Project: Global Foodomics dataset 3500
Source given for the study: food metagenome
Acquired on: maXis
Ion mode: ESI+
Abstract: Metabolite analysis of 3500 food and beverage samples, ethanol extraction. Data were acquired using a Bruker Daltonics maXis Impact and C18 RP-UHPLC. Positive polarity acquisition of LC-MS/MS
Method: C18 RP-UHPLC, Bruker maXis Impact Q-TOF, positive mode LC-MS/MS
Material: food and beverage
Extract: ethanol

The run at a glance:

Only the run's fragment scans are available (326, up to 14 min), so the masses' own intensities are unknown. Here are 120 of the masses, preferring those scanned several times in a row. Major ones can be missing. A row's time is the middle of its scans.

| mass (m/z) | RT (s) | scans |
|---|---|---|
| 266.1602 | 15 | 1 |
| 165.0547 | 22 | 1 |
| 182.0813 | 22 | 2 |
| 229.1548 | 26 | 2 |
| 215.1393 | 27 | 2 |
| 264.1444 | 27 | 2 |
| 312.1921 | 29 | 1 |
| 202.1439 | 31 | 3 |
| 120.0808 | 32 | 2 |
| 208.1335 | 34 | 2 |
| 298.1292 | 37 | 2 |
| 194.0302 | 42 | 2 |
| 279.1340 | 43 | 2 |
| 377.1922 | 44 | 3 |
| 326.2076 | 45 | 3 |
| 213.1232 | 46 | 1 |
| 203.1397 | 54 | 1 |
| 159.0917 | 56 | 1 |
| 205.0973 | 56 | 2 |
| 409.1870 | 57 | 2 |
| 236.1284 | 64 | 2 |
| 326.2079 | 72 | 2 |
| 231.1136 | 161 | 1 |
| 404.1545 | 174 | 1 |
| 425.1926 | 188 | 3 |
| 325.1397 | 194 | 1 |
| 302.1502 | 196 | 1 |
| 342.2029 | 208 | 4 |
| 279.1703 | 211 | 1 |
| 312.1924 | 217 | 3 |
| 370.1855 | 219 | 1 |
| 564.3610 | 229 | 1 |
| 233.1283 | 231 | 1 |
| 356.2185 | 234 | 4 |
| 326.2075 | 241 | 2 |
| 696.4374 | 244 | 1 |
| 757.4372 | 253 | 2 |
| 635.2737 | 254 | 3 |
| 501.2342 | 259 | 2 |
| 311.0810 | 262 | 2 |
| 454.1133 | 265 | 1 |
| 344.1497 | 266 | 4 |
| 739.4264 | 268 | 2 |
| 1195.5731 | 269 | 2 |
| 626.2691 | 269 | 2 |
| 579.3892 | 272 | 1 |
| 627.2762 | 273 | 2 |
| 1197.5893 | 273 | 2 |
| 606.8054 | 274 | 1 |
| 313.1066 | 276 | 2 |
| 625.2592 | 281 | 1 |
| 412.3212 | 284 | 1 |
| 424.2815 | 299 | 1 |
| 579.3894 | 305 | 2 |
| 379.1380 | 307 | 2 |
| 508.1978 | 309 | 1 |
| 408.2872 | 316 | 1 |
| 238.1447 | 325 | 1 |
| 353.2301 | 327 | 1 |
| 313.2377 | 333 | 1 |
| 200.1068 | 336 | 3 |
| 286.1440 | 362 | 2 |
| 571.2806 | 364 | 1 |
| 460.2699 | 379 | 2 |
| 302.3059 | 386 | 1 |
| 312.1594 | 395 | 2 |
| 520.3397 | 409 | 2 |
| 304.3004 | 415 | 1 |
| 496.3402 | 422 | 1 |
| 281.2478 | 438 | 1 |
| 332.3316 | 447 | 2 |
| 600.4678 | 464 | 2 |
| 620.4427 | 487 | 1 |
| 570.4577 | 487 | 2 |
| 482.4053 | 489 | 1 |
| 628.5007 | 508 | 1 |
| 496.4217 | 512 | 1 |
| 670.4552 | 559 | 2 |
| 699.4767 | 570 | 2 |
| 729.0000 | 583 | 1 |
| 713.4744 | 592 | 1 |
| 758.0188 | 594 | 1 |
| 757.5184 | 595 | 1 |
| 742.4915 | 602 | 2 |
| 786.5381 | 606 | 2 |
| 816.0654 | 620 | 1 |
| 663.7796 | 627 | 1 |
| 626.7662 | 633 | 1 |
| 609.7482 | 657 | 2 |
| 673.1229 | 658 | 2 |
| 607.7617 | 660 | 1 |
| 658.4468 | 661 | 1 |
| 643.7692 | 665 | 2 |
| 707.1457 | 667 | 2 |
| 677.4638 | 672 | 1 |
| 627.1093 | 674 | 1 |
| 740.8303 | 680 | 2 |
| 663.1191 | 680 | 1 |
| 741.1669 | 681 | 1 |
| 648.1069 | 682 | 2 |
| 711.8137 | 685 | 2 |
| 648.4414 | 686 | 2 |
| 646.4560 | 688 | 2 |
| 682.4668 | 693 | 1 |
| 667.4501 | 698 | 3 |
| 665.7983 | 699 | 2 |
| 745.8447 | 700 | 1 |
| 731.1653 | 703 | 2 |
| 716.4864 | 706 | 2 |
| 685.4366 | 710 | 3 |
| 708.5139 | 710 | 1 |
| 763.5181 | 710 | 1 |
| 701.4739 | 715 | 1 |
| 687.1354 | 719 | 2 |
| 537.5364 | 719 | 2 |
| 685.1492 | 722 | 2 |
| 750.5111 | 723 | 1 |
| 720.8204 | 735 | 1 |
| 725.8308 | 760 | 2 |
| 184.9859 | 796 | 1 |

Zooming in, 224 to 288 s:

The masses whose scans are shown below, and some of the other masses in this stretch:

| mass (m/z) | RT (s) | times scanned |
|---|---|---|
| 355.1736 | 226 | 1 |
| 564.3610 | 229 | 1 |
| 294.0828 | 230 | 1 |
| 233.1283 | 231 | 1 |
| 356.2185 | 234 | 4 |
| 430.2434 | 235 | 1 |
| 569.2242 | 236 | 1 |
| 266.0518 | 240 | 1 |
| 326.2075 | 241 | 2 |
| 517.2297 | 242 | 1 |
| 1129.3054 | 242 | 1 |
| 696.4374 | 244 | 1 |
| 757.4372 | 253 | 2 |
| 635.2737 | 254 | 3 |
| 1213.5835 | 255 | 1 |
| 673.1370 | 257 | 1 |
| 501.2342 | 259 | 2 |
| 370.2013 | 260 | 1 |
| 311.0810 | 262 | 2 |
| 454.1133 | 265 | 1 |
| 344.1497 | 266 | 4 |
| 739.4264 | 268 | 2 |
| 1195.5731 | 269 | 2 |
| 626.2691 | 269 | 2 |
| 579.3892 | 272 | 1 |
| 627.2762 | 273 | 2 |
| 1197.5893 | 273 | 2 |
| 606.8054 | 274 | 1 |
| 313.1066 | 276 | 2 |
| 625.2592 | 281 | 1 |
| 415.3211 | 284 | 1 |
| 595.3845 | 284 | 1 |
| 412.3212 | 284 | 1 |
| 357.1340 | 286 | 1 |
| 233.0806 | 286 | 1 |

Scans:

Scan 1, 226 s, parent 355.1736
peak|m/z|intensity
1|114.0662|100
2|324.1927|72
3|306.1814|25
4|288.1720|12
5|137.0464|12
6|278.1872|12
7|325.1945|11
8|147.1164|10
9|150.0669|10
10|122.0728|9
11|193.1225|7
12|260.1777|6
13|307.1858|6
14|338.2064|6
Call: Best ion formula, uncertain: C16H28NaO7+. A better scan would help confirm this.

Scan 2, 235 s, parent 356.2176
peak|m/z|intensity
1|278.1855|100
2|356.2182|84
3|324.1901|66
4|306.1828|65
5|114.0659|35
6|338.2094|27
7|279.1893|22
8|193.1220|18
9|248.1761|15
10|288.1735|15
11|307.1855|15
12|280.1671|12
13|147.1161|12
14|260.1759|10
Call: Likely formula C17H29N3O5 ([M+H]+, ion C17H30N3O5+).

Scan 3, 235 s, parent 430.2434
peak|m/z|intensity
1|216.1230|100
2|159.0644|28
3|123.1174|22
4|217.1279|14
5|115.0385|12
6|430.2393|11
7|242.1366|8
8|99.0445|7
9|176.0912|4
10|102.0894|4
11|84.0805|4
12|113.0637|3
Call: Likely COC(=O)CCC(=O)OCCN1C(C)(C)CC(OC(=O)CCC(=O)OC)CC1(C)C (C21H35NO8, [M+H]+). (p = 0.78).
Candidates for C21H35NO8 [M+H]+, with the chance of each:
- COC(=O)CCC(=O)OCCN1C(C)(C)CC(OC(=O)CCC(=O)OC)CC1(C)C: 0.78
- other: 0.22
Fragment ions:
- 99.0445 C5H7O2+
- 115.0385 C5H7O3+ (*C(=O)CCC(=O)OC)
- 123.1174 C9H15+
- 159.0644 C7H11O4+ (*CCOC(=O)CCC(=O)OC)
- 176.0912 C7H14NO4+
- 216.1230 C10H18NO4+
- 430.2393 C21H36NO8+ precursor

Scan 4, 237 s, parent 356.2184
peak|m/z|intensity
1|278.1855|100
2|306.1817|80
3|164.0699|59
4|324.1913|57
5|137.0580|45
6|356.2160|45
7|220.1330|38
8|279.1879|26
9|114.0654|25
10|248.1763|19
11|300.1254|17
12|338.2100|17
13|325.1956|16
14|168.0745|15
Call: Likely formula C17H29N3O5 ([M+H]+, ion C17H30N3O5+). (p = 0.88).
Fragment ions:
- 114.0654 C4H8N3O+
- 137.0580 C6H7N3O+•
- 164.0699 C9H10NO2+ (C8H20N2O3 lost)
- 220.1330 C13H18NO2+ (C4H12N2O3 lost)
- 248.1763 C14H22N3O+ (C3H8O4 lost)
- 306.1817 C16H24N3O3+
- 324.1913 C16H26N3O4+ (CH4O lost)
- 356.2160 C17H30N3O5+ precursor

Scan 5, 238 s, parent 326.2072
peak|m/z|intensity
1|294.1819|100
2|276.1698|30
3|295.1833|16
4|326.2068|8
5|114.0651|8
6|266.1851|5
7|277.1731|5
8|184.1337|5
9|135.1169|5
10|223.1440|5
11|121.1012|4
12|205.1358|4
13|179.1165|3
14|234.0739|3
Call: Best ion formula, uncertain: C16H28N3O4+. (p = 0.59).
Fragment ions:
- 135.1169 C10H15+ (C6H13N3O4 lost)
- 184.1337 C10H18NO2+ (C6H10N2O2 lost)
- 223.1440 C12H19N2O2+ (C4H9NO2 lost)
- 294.1819 C15H24N3O3+ (CH4O lost)
- 326.2068 C16H28N3O4+ precursor

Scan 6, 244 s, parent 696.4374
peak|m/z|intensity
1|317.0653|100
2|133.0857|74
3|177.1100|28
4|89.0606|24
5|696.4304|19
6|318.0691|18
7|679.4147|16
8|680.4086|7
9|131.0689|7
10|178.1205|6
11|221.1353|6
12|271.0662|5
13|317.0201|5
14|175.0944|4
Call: Best ion formula, uncertain: C30H66NO16+.

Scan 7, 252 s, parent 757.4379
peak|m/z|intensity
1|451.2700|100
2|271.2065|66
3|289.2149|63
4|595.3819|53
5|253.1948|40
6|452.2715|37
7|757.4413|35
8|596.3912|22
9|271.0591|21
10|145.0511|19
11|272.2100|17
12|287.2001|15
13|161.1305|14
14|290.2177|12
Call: [M+H]+ of C39H64O14; a weak lead is CC1CCC2(OC1)OC1CC3C4CC(OC5OC(CO)C(OC6OC(CO)C(O)C(O)C6O)C(O)C5O)C5CC(O)CCC5(C)C4CCC3(C)C1C2C or something close to it. (p = 0.51). Class: Steroids and steroid derivatives.
Fragment ions:
- 253.1948 C19H25+
- 271.2065 C19H27O+
- 287.2001 C19H27O2+
- 451.2700 C25H39O7+
- 596.3912 C33H56O9+•
- 757.4413 C39H65O14+ precursor

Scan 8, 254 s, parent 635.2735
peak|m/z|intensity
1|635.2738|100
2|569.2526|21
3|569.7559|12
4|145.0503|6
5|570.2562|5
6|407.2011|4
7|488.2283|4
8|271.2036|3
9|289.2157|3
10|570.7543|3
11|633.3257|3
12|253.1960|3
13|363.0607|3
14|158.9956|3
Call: Best ion formula, uncertain: C33H39N4O9+. A better scan would help confirm this.

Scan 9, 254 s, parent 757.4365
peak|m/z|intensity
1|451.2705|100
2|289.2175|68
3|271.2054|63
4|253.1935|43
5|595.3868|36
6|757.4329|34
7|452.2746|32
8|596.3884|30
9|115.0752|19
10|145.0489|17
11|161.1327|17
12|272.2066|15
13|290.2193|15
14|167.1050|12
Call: [M+H]+ of C39H64O14; a weak lead is CC1CCC2(OC1)OC1CC3C4CC(OC5OC(CO)C(OC6OC(CO)C(O)C(O)C6O)C(O)C5O)C5CC(O)CCC5(C)C4CCC3(C)C1C2C or something close to it. (p = 0.51).
Fragment ions:
- 115.0752 C6H11O2+
- 145.0489 C6H9O4+
- 161.1327 C12H17+
- 271.2054 C19H27O+
- 289.2175 C19H29O2+
- 451.2705 C25H39O7+
- 595.3868 C33H55O9+ (C6H10O5 lost)
- 757.4329 C39H65O14+ precursor

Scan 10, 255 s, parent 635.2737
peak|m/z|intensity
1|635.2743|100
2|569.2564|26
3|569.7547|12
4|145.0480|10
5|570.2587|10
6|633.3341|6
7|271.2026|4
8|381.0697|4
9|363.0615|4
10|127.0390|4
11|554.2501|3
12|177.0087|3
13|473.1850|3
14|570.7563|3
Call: Best ion formula, uncertain: C33H39N4O9+. A better scan would help confirm this.

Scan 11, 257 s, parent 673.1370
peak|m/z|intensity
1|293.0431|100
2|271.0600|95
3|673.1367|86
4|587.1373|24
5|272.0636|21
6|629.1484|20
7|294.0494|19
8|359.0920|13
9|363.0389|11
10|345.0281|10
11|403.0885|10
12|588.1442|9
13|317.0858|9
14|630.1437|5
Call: [M+Na]+ of C29H30O17; a weak lead is Malonylapiin, O=C(O)CC(=O)OCC1OC(Oc2cc(O)c3c(=O)cc(-c4ccc(O)cc4)oc3c2)C(OC2OCC(O)(CO)C2O)C(O)C1O or something close to it. (p = 0.52).
Candidates for C29H30O17 [M+Na]+, with the chance of each:
- Malonylapiin, O=C(O)CC(=O)OCC1OC(Oc2cc(O)c3c(=O)cc(-c4ccc(O)cc4)oc3c2)C(OC2OCC(O)(CO)C2O)C(O)C1O: 0.11
- other: 0.89
Fragment ions:
- 271.0600 C15H11O5+
- 293.0431 C15H10NaO5+
- 317.0858 C11H18NaO9+
- 359.0920 C22H15O5+
- 403.0885 C16H19O12+
- 587.1373 C26H28NaO14+ (C3H2O3 lost)
- 629.1484 C28H30NaO15+ (CO2 lost)
- 673.1367 C29H30NaO17+ precursor

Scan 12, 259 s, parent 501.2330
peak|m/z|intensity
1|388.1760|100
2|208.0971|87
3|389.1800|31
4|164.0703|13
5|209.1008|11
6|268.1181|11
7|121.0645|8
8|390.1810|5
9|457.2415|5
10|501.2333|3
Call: Best ion formula, uncertain: C24H37O11+. A better scan would help confirm this.

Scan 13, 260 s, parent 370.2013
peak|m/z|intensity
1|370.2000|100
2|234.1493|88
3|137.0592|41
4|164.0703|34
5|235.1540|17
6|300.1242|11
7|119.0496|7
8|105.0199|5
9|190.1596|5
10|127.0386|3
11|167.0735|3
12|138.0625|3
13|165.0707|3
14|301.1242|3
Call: Best ion formula, uncertain: C22H28NO4+. (p = 0.81).
Fragment ions:
- 119.0496 C8H7O+
- 137.0592 C8H9O2+
- 164.0703 C9H10NO2+
- 190.1596 C13H20N+ (C9H8O4 lost)
- 234.1493 C14H20NO2+ (C8H8O2 lost)
- 300.1242 C17H18NO4+ (C5H10 lost)
- 370.2000 C22H28NO4+ precursor

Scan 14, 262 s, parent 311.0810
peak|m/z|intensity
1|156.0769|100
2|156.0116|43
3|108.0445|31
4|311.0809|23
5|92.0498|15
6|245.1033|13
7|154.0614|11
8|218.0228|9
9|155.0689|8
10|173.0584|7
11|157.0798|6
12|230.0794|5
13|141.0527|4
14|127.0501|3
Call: Likely Sulfadimethoxine, COc1cc(NS(=O)(=O)c2ccc(N)cc2)nc(OC)n1 (C12H14N4O4S, [M+H]+). (p = 0.79). Class: Benzene and substituted derivatives.
Candidates for C12H14N4O4S [M+H]+, with the chance of each:
- Sulfadimethoxine, COc1cc(NS(=O)(=O)c2ccc(N)cc2)nc(OC)n1: 0.79
- sulphamoprine, COc1cc(OC)nc(NS(=O)(=O)c2ccc(N)cc2)n1: 0.09
- Sulfadoxine, COc1ncnc(NS(=O)(=O)c2ccc(N)cc2)c1OC: 0.05
- other: 0.07
Fragment ions:
- 92.0498 C6H6N+ (*c1ccc(N)cc1)
- 108.0445 C6H6NO+
- 154.0614 C6H8N3O2+ (*Nc1cc(OC)nc(OC)n1)
- 156.0116 C6H6NO2S+ (*S(=O)(=O)c1ccc(N)cc1)
- 156.0769 C6H10N3O2+ (*Nc1cc(OC)nc(OC)n1)
- 218.0228 C6H8N3O4S+ (*S(=O)(=O)Nc1cc(OC)nc(OC)n1)
- 245.1033 C12H13N4O2+ (H2O2S lost)
- 311.0809 C12H15N4O4S+ precursor

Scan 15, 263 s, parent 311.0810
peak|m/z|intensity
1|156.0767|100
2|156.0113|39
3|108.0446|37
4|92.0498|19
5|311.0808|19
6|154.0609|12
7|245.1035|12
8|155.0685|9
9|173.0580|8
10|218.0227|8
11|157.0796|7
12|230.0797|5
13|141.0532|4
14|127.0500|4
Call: Likely Sulfadimethoxine, COc1cc(NS(=O)(=O)c2ccc(N)cc2)nc(OC)n1 (C12H14N4O4S, [M+H]+). (p = 0.79).
Candidates for C12H14N4O4S [M+H]+, with the chance of each:
- Sulfadimethoxine, COc1cc(NS(=O)(=O)c2ccc(N)cc2)nc(OC)n1: 0.79
- sulphamoprine, COc1cc(OC)nc(NS(=O)(=O)c2ccc(N)cc2)n1: 0.09
- Sulfadoxine, COc1ncnc(NS(=O)(=O)c2ccc(N)cc2)c1OC: 0.05
- other: 0.07
Fragment ions:
- 92.0498 C6H6N+ (*c1ccc(N)cc1)
- 108.0446 C6H6NO+
- 154.0609 C6H8N3O2+ (*Nc1cc(OC)nc(OC)n1)
- 156.0113 C6H6NO2S+ (*S(=O)(=O)c1ccc(N)cc1)
- 156.0767 C6H10N3O2+ (*Nc1cc(OC)nc(OC)n1)
- 218.0227 C6H8N3O4S+ (*S(=O)(=O)Nc1cc(OC)nc(OC)n1)
- 245.1035 C12H13N4O2+ (H2O2S lost)
- 311.0808 C12H15N4O4S+ precursor

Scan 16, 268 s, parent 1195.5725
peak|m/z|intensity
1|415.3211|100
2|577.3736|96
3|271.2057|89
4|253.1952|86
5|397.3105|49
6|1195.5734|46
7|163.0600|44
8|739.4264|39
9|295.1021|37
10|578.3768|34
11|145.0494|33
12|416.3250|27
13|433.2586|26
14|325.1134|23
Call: [M+H]+ of C56H90O27; a weak lead is CC1=C(CCC(C)COC2OC(CO)C(O)C(O)C2O)OC2CC3C4CC=C5CC(OC6OC(CO)C(OC7OC(CO)C(O)C(OC8OCC(O)C(O)C8O)C7OC7OC(CO)C(O)C(O)C7O)C(O)C6O)CCC5(C)C4CCC3(C)C12 or something close to it. (p = 0.52). Class: Steroids and steroid derivatives.
Candidates, with the chance of each:
- CC1=C(CCC(C)COC2OC(CO)C(O)C(O)C2O)OC2CC3C4CC=C5CC(OC6OC(CO)C(OC7OC(CO)C(O)C(OC8OCC(O)C(O)C8O)C7OC7OC(CO)C(O)C(O)C7O)C(O)C6O)CCC5(C)C4CCC3(C)C12 as [M+H]+: 0.40
- CC(CCC1(O)OC2CC3C4CC=C5CC(OC6OC(CO)C(OC7OC(COC8OCC(O)C(O)C8O)C(OC8OC(CO)C(O)C(O)C8O)C(O)C7O)C(O)C6O)CCC5(C)C4CCC3(C)C2C1C)COC1OC(CO)C(O)C(O)C1O as [M+H-H2O]+: 0.10
- other: 0.50
Fragment ions:
- 145.0494 C6H9O4+
- 163.0600 C6H11O5+
- 253.1952 C19H25+
- 271.2057 C19H27O+
- 295.1021 C11H19O9+
- 325.1134 C12H21O10+
- 397.3105 C27H41O2+
- 415.3211 C27H43O3+
- 433.2586 C25H37O6+
- 739.4264 C39H63O13+
- 1195.5734 C56H91O27+ precursor

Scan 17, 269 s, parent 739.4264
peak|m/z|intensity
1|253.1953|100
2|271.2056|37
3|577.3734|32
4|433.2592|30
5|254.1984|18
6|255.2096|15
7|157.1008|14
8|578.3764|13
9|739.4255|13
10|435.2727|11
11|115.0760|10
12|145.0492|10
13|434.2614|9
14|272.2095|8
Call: [M+H-H2O]+ of C39H64O14; a weak lead is CC(CCC1(O)OC2CC3C4CC=C5CC(OC6OC(CO)C(O)C(O)C6O)CCC5(C)C4CCC3(C)C2C1C)COC1OC(CO)C(O)C(O)C1O or something close to it. (p = 0.51).
Candidates, with the chance of each:
- CC(CCC1(O)OC2CC3C4CC=C5CC(OC6OC(CO)C(O)C(O)C6O)CCC5(C)C4CCC3(C)C2C1C)COC1OC(CO)C(O)C(O)C1O as [M+H-H2O]+: 0.13
- Funkioside C, CC1CCC2(OC1)OC1CC3C4CC=C5CC(OC6OC(CO)C(OC7OC(CO)C(O)C(O)C7O)C(O)C6O)CCC5(C)C4CCC3(C)C1C2C as [M+H]+: 0.13
- Melongoside F, CC1CCC2(OC1)OC1CC3C4CC=C5CC(OC6OC(CO)C(O)C(O)C6OC6OC(CO)C(O)C(O)C6O)CCC5(C)C4CCC3(C)C1C2C as [M+H]+: 0.07
- CC1CCC2(OC1)OC1CC3C4CC=C5CC(OC6OC(CO)C(O)C(OC7OC(CO)C(O)C(O)C7O)C6O)CCC5(C)C4CCC3(C)C1C2C as [M+H]+: 0.04
- other: 0.63
Fragment ions:
- 115.0760 C6H11O2+
- 145.0492 C6H9O4+
- 157.1008 C12H13+
- 253.1953 C19H25+
- 271.2056 C19H27O+
- 433.2592 C25H37O6+
- 577.3734 C33H53O8+ (C6H10O5 lost)
- 739.4255 C39H63O13+ precursor

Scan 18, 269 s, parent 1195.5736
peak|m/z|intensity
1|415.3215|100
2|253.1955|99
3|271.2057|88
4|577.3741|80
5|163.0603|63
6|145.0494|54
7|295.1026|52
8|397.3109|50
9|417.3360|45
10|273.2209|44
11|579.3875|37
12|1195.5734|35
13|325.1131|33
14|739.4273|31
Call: [M+H]+ of C56H90O27; a weak lead is CC1=C(CCC(C)COC2OC(CO)C(O)C(O)C2O)OC2CC3C4CC=C5CC(OC6OC(CO)C(OC7OC(CO)C(O)C(OC8OCC(O)C(O)C8O)C7OC7OC(CO)C(O)C(O)C7O)C(O)C6O)CCC5(C)C4CCC3(C)C12 or something close to it. (p = 0.52). Class: Steroids and steroid derivatives.
Candidates, with the chance of each:
- CC1=C(CCC(C)COC2OC(CO)C(O)C(O)C2O)OC2CC3C4CC=C5CC(OC6OC(CO)C(OC7OC(CO)C(O)C(OC8OCC(O)C(O)C8O)C7OC7OC(CO)C(O)C(O)C7O)C(O)C6O)CCC5(C)C4CCC3(C)C12 as [M+H]+: 0.40
- CC(CCC1(O)OC2CC3C4CC=C5CC(OC6OC(CO)C(OC7OC(COC8OCC(O)C(O)C8O)C(OC8OC(CO)C(O)C(O)C8O)C(O)C7O)C(O)C6O)CCC5(C)C4CCC3(C)C2C1C)COC1OC(CO)C(O)C(O)C1O as [M+H-H2O]+: 0.10
- other: 0.50
Fragment ions:
- 145.0494 C6H9O4+
- 163.0603 C6H11O5+
- 253.1955 C19H25+
- 271.2057 C19H27O+
- 273.2209 C19H29O+
- 295.1026 C11H19O9+
- 325.1131 C12H21O10+
- 397.3109 C27H41O2+
- 415.3215 C27H43O3+
- 417.3360 C27H45O3+
- 739.4273 C39H63O13+
- 1195.5734 C56H91O27+ precursor

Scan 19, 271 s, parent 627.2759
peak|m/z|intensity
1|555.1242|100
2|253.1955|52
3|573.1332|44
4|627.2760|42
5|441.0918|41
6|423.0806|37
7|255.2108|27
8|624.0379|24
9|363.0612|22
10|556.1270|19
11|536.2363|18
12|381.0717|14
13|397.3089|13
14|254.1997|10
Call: Unknown.

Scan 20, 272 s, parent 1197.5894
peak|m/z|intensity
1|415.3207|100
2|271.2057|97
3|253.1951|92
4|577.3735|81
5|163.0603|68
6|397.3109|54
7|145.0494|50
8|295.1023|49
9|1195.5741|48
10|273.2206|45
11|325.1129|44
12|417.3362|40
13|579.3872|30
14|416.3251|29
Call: [M+H]+ of C56H92O27; a weak lead is CC(CCC1(O)OC2CC3C4CC=C5CC(OC6OC(CO)C(OC7OCC(O)C(O)C7O)C(O)C6OC6OC(C)C(O)C(O)C6OC6OC(CO)C(O)C(O)C6O)CCC5(C)C4CCC3(C)C2C1C)COC1OC(CO)C(O)C(O)C1O or something close to it. (p = 0.52).
Fragment ions:
- 145.0494 C6H9O4+
- 163.0603 C6H11O5+
- 253.1951 C19H25+
- 271.2057 C19H27O+
- 295.1023 C11H19O9+
- 325.1129 C12H21O10+
- 397.3109 C27H41O2+
- 415.3207 C27H43O3+
- 417.3362 C27H45O3+

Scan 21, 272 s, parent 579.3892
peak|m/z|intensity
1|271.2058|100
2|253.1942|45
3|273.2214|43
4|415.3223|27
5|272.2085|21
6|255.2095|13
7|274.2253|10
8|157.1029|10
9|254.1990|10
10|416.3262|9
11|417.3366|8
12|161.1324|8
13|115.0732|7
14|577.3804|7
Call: [M+H]+ of C33H54O8; a weak lead is Timosaponin a1, CC1CCC2(OC1)OC1CC3C4CCC5CC(OC6OC(CO)C(O)C(O)C6O)CCC5(C)C4CCC3(C)C1C2C or something close to it. A better scan would help confirm this. (p = 0.67).
Candidates, with the chance of each:
- Timosaponin a1, CC1CCC2(OC1)OC1CC3C4CCC5CC(OC6OC(CO)C(O)C(O)C6O)CCC5(C)C4CCC3(C)C1C2C as [M+H]+: 0.18
- Asparagoside B, CC(CCC1(O)OC2CC3C4CCC5CC(O)CCC5(C)C4CCC3(C)C2C1C)COC1OC(CO)C(O)C(O)C1O as [M+H-H2O]+: 0.06
- other: 0.76
Fragment ions:
- 161.1324 C12H17+
- 271.2058 C19H27O+
- 273.2214 C19H29O+
- 415.3223 C27H43O3+ (C6H12O5 lost)
- 417.3366 C27H45O3+ (C6H10O5 lost)

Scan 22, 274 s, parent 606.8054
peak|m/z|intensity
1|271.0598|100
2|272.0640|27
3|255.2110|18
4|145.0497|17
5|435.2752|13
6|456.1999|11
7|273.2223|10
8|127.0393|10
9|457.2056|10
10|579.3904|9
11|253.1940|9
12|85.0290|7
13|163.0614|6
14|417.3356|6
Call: Fragments with one fitting formula: 145.0497 C6H9O4+, 127.0393 C6H7O3+, 85.0290 C4H5O2+.

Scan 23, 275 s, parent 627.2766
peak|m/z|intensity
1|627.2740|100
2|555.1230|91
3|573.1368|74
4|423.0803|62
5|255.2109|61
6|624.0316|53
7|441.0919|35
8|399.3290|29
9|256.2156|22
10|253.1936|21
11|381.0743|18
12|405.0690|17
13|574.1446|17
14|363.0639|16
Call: No confident match or formula.

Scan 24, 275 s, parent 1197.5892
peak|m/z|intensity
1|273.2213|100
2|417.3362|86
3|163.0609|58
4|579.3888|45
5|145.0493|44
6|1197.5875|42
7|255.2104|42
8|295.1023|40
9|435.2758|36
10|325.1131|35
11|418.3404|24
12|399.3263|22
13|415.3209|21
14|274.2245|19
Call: [M+H]+ of C56H92O27; a weak lead is CC1CCC2(OC1)OC1CC3C4CCC5CC(OC6OC(CO)C(OC7OC(CO)C(O)C(OC8OC(CO)C(O)C(OC9OCC(O)C(O)C9O)C8O)C7OC7OC(CO)C(O)C(O)C7O)C(O)C6O)CCC5(C)C4CCC3(C)C1C2C or something close to it. (p = 0.52).
Fragment ions:
- 145.0493 C6H9O4+
- 163.0609 C6H11O5+
- 255.2104 C19H27+
- 273.2213 C19H29O+
- 295.1023 C11H19O9+
- 325.1131 C12H21O10+
- 399.3263 C27H43O2+
- 415.3209 C27H43O3+
- 417.3362 C27H45O3+
- 435.2758 C25H39O6+
- 1197.5875 C56H93O27+ precursor

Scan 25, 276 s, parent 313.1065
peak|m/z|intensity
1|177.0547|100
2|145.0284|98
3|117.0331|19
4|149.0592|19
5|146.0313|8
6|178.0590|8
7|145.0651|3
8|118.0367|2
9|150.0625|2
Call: Likely formula C18H16O5 ([M+H]+, ion C18H17O5+). (p = 0.86).
Candidates, with the chance of each:
- phenacyl 3-(4-hydroxy-3-methoxyphenyl)prop-2-enoate, COc1cc(C=CC(=O)OCC(=O)c2ccccc2)ccc1O as [M+H]+: 0.17
- 2-Feruloyl-1-(4-Hydroxyphenyl)-1,2-ethanediol, COc1cc(C=CC(=O)OCC(O)c2ccc(O)cc2)ccc1O as [M+H-H2O]+: 0.09
- other: 0.74
Fragment ions:
- 117.0331 C8H5O+ (C10H12O4 lost)
- 145.0284 C9H5O2+ (C9H12O3 lost)
- 149.0592 C9H9O2+ (C9H8O3 lost)
- 177.0547 C10H9O3+ (C8H8O2 lost)

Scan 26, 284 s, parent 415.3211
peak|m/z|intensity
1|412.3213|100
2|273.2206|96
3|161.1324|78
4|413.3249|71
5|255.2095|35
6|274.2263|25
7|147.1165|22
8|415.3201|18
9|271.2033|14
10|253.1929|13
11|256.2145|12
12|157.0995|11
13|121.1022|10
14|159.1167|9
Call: Best ion formula, uncertain: C27H43O3+.

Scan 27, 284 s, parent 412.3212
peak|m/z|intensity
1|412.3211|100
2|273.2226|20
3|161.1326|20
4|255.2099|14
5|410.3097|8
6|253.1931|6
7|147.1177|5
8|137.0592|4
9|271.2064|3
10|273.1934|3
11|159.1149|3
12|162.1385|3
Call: Composition C27H42NO2+; not identified further. (p = 0.95).
Fragment ions:
- 137.0592 C8H9O2+
- 147.1177 C11H15+
- 161.1326 C12H17+
- 271.2064 C19H27O+ (C8H15NO lost)
- 273.2226 C19H29O+ (C8H13NO lost)
- 412.3211 C27H42NO2+ precursor

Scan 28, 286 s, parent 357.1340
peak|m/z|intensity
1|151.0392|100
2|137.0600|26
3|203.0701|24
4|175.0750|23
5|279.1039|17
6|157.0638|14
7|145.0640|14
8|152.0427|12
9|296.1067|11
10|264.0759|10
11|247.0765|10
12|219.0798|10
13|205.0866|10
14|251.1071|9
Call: Composition C20H21O6+; not identified further. (p = 1.00).
Fragment ions:
- 137.0600 C8H9O2+
- 145.0640 C10H9O+
- 151.0392 C8H7O3+
- 175.0750 C11H11O2+ (C9H10O4 lost)
- 203.0701 C12H11O3+ (C8H10O3 lost)
- 205.0866 C12H13O3+ (C8H8O3 lost)
- 219.0798 C16H11O+ (C4H10O5 lost)
- 247.0765 C17H11O2+
- 251.1071 C17H15O2+ (C3H6O4 lost)

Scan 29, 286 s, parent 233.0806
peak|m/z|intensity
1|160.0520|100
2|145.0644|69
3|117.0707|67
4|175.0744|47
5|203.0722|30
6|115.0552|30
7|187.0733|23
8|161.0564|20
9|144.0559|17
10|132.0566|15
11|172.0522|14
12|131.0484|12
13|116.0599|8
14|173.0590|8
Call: Composition C13H13O4+; not identified further. A better scan would help confirm this. (p = 0.96).
Candidates, with the chance of each:
- Samin, OC1OCC2C(c3ccc4c(c3)OCO4)OCC12 as [M+H-H2O]+: 0.07
- O=C1CC(C=Cc2ccc3c(c2)OCO3)CO1 as [M+H]+ (in silico): 0.04
- 5-(1,3-benzodioxol-5-yl)-3-methylpenta-2,4-dienoic acid, CC(C=Cc1ccc2c(c1)OCO2)=CC(=O)O as [M+H]+: 0.04
- other: 0.85
Fragment ions:
- 115.0552 C9H7+ (C4H6O4 lost)
- 117.0707 C9H9+ (C4H4O4 lost)
- 131.0484 C9H7O+ (C4H6O3 lost)
- 132.0566 C9H8O+•
- 145.0644 C10H9O+ (C3H4O3 lost)
- 160.0520 C10H8O2+•
- 172.0522 C11H8O2+•
- 173.0590 C11H9O2+ (C2H4O2 lost)

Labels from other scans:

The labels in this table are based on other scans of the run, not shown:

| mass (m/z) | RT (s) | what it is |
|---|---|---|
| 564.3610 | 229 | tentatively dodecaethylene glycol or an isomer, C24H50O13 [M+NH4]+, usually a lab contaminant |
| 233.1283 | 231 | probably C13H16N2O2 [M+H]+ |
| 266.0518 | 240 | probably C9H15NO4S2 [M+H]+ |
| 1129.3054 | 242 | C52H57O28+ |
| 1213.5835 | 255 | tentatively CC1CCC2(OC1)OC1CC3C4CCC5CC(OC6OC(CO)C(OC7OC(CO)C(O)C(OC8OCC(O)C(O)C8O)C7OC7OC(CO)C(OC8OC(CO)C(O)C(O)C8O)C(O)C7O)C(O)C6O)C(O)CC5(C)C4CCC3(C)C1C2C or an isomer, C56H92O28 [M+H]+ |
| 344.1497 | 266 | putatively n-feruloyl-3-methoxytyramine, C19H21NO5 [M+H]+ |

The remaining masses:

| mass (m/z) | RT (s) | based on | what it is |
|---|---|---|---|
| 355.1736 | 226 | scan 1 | tentatively C16H28NaO7+ |
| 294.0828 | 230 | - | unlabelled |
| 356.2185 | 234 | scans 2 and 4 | probably C17H29N3O5 [M+H]+ |
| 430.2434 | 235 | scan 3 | likely COC(=O)CCC(=O)OCCN1C(C)(C)CC(OC(=O)CCC(=O)OC)CC1(C)C, C21H35NO8 [M+H]+, usually a lab contaminant |
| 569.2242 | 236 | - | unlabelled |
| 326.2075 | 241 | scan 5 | tentatively C16H28N3O4+ |
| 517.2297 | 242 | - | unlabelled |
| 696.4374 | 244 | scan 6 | tentatively C30H66NO16+ |
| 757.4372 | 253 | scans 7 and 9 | tentatively CC1CCC2(OC1)OC1CC3C4CC(OC5OC(CO)C(OC6OC(CO)C(O)C(O)C6O)C(O)C5O)C5CC(O)CCC5(C)C4CCC3(C)C1C2C or an isomer, C39H64O14 [M+H]+ |
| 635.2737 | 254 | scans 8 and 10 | tentatively C33H39N4O9+ |
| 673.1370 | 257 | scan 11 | tentatively Malonylapiin or an isomer, C29H30O17 [M+Na]+ |
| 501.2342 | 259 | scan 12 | tentatively C24H37O11+ |
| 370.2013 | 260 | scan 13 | tentatively C22H28NO4+ |
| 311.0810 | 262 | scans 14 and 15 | likely Sulfadimethoxine, C12H14N4O4S [M+H]+, often an added standard |
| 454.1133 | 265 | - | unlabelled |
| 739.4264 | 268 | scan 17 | tentatively CC(CCC1(O)OC2CC3C4CC=C5CC(OC6OC(CO)C(O)C(O)C6O)CCC5(C)C4CCC3(C)C2C1C)COC1OC(CO)C(O)C(O)C1O or an isomer, C39H64O14 [M+H-H2O]+ |
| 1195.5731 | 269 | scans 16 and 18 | tentatively CC1=C(CCC(C)COC2OC(CO)C(O)C(O)C2O)OC2CC3C4CC=C5CC(OC6OC(CO)C(OC7OC(CO)C(O)C(OC8OCC(O)C(O)C8O)C7OC7OC(CO)C(O)C(O)C7O)C(O)C6O)CCC5(C)C4CCC3(C)C12 or an isomer, C56H90O27 [M+H]+ |
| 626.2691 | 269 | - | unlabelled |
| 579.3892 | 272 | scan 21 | tentatively Timosaponin a1 or an isomer, C33H54O8 [M+H]+ |
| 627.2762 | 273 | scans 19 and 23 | unlabelled |
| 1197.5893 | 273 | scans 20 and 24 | tentatively CC(CCC1(O)OC2CC3C4CC=C5CC(OC6OC(CO)C(OC7OCC(O)C(O)C7O)C(O)C6OC6OC(C)C(O)C(O)C6OC6OC(CO)C(O)C(O)C6O)CCC5(C)C4CCC3(C)C2C1C)COC1OC(CO)C(O)C(O)C1O or an isomer, C56H92O27 [M+H]+ |
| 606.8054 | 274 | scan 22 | unlabelled |
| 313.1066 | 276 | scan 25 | probably C18H16O5 [M+H]+ |
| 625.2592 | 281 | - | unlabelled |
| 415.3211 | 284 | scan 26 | tentatively C27H43O3+ |
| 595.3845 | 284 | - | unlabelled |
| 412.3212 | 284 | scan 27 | C27H42NO2+ |
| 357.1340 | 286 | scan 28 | C20H21O6+ |
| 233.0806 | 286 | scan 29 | probably C13H13O4+ |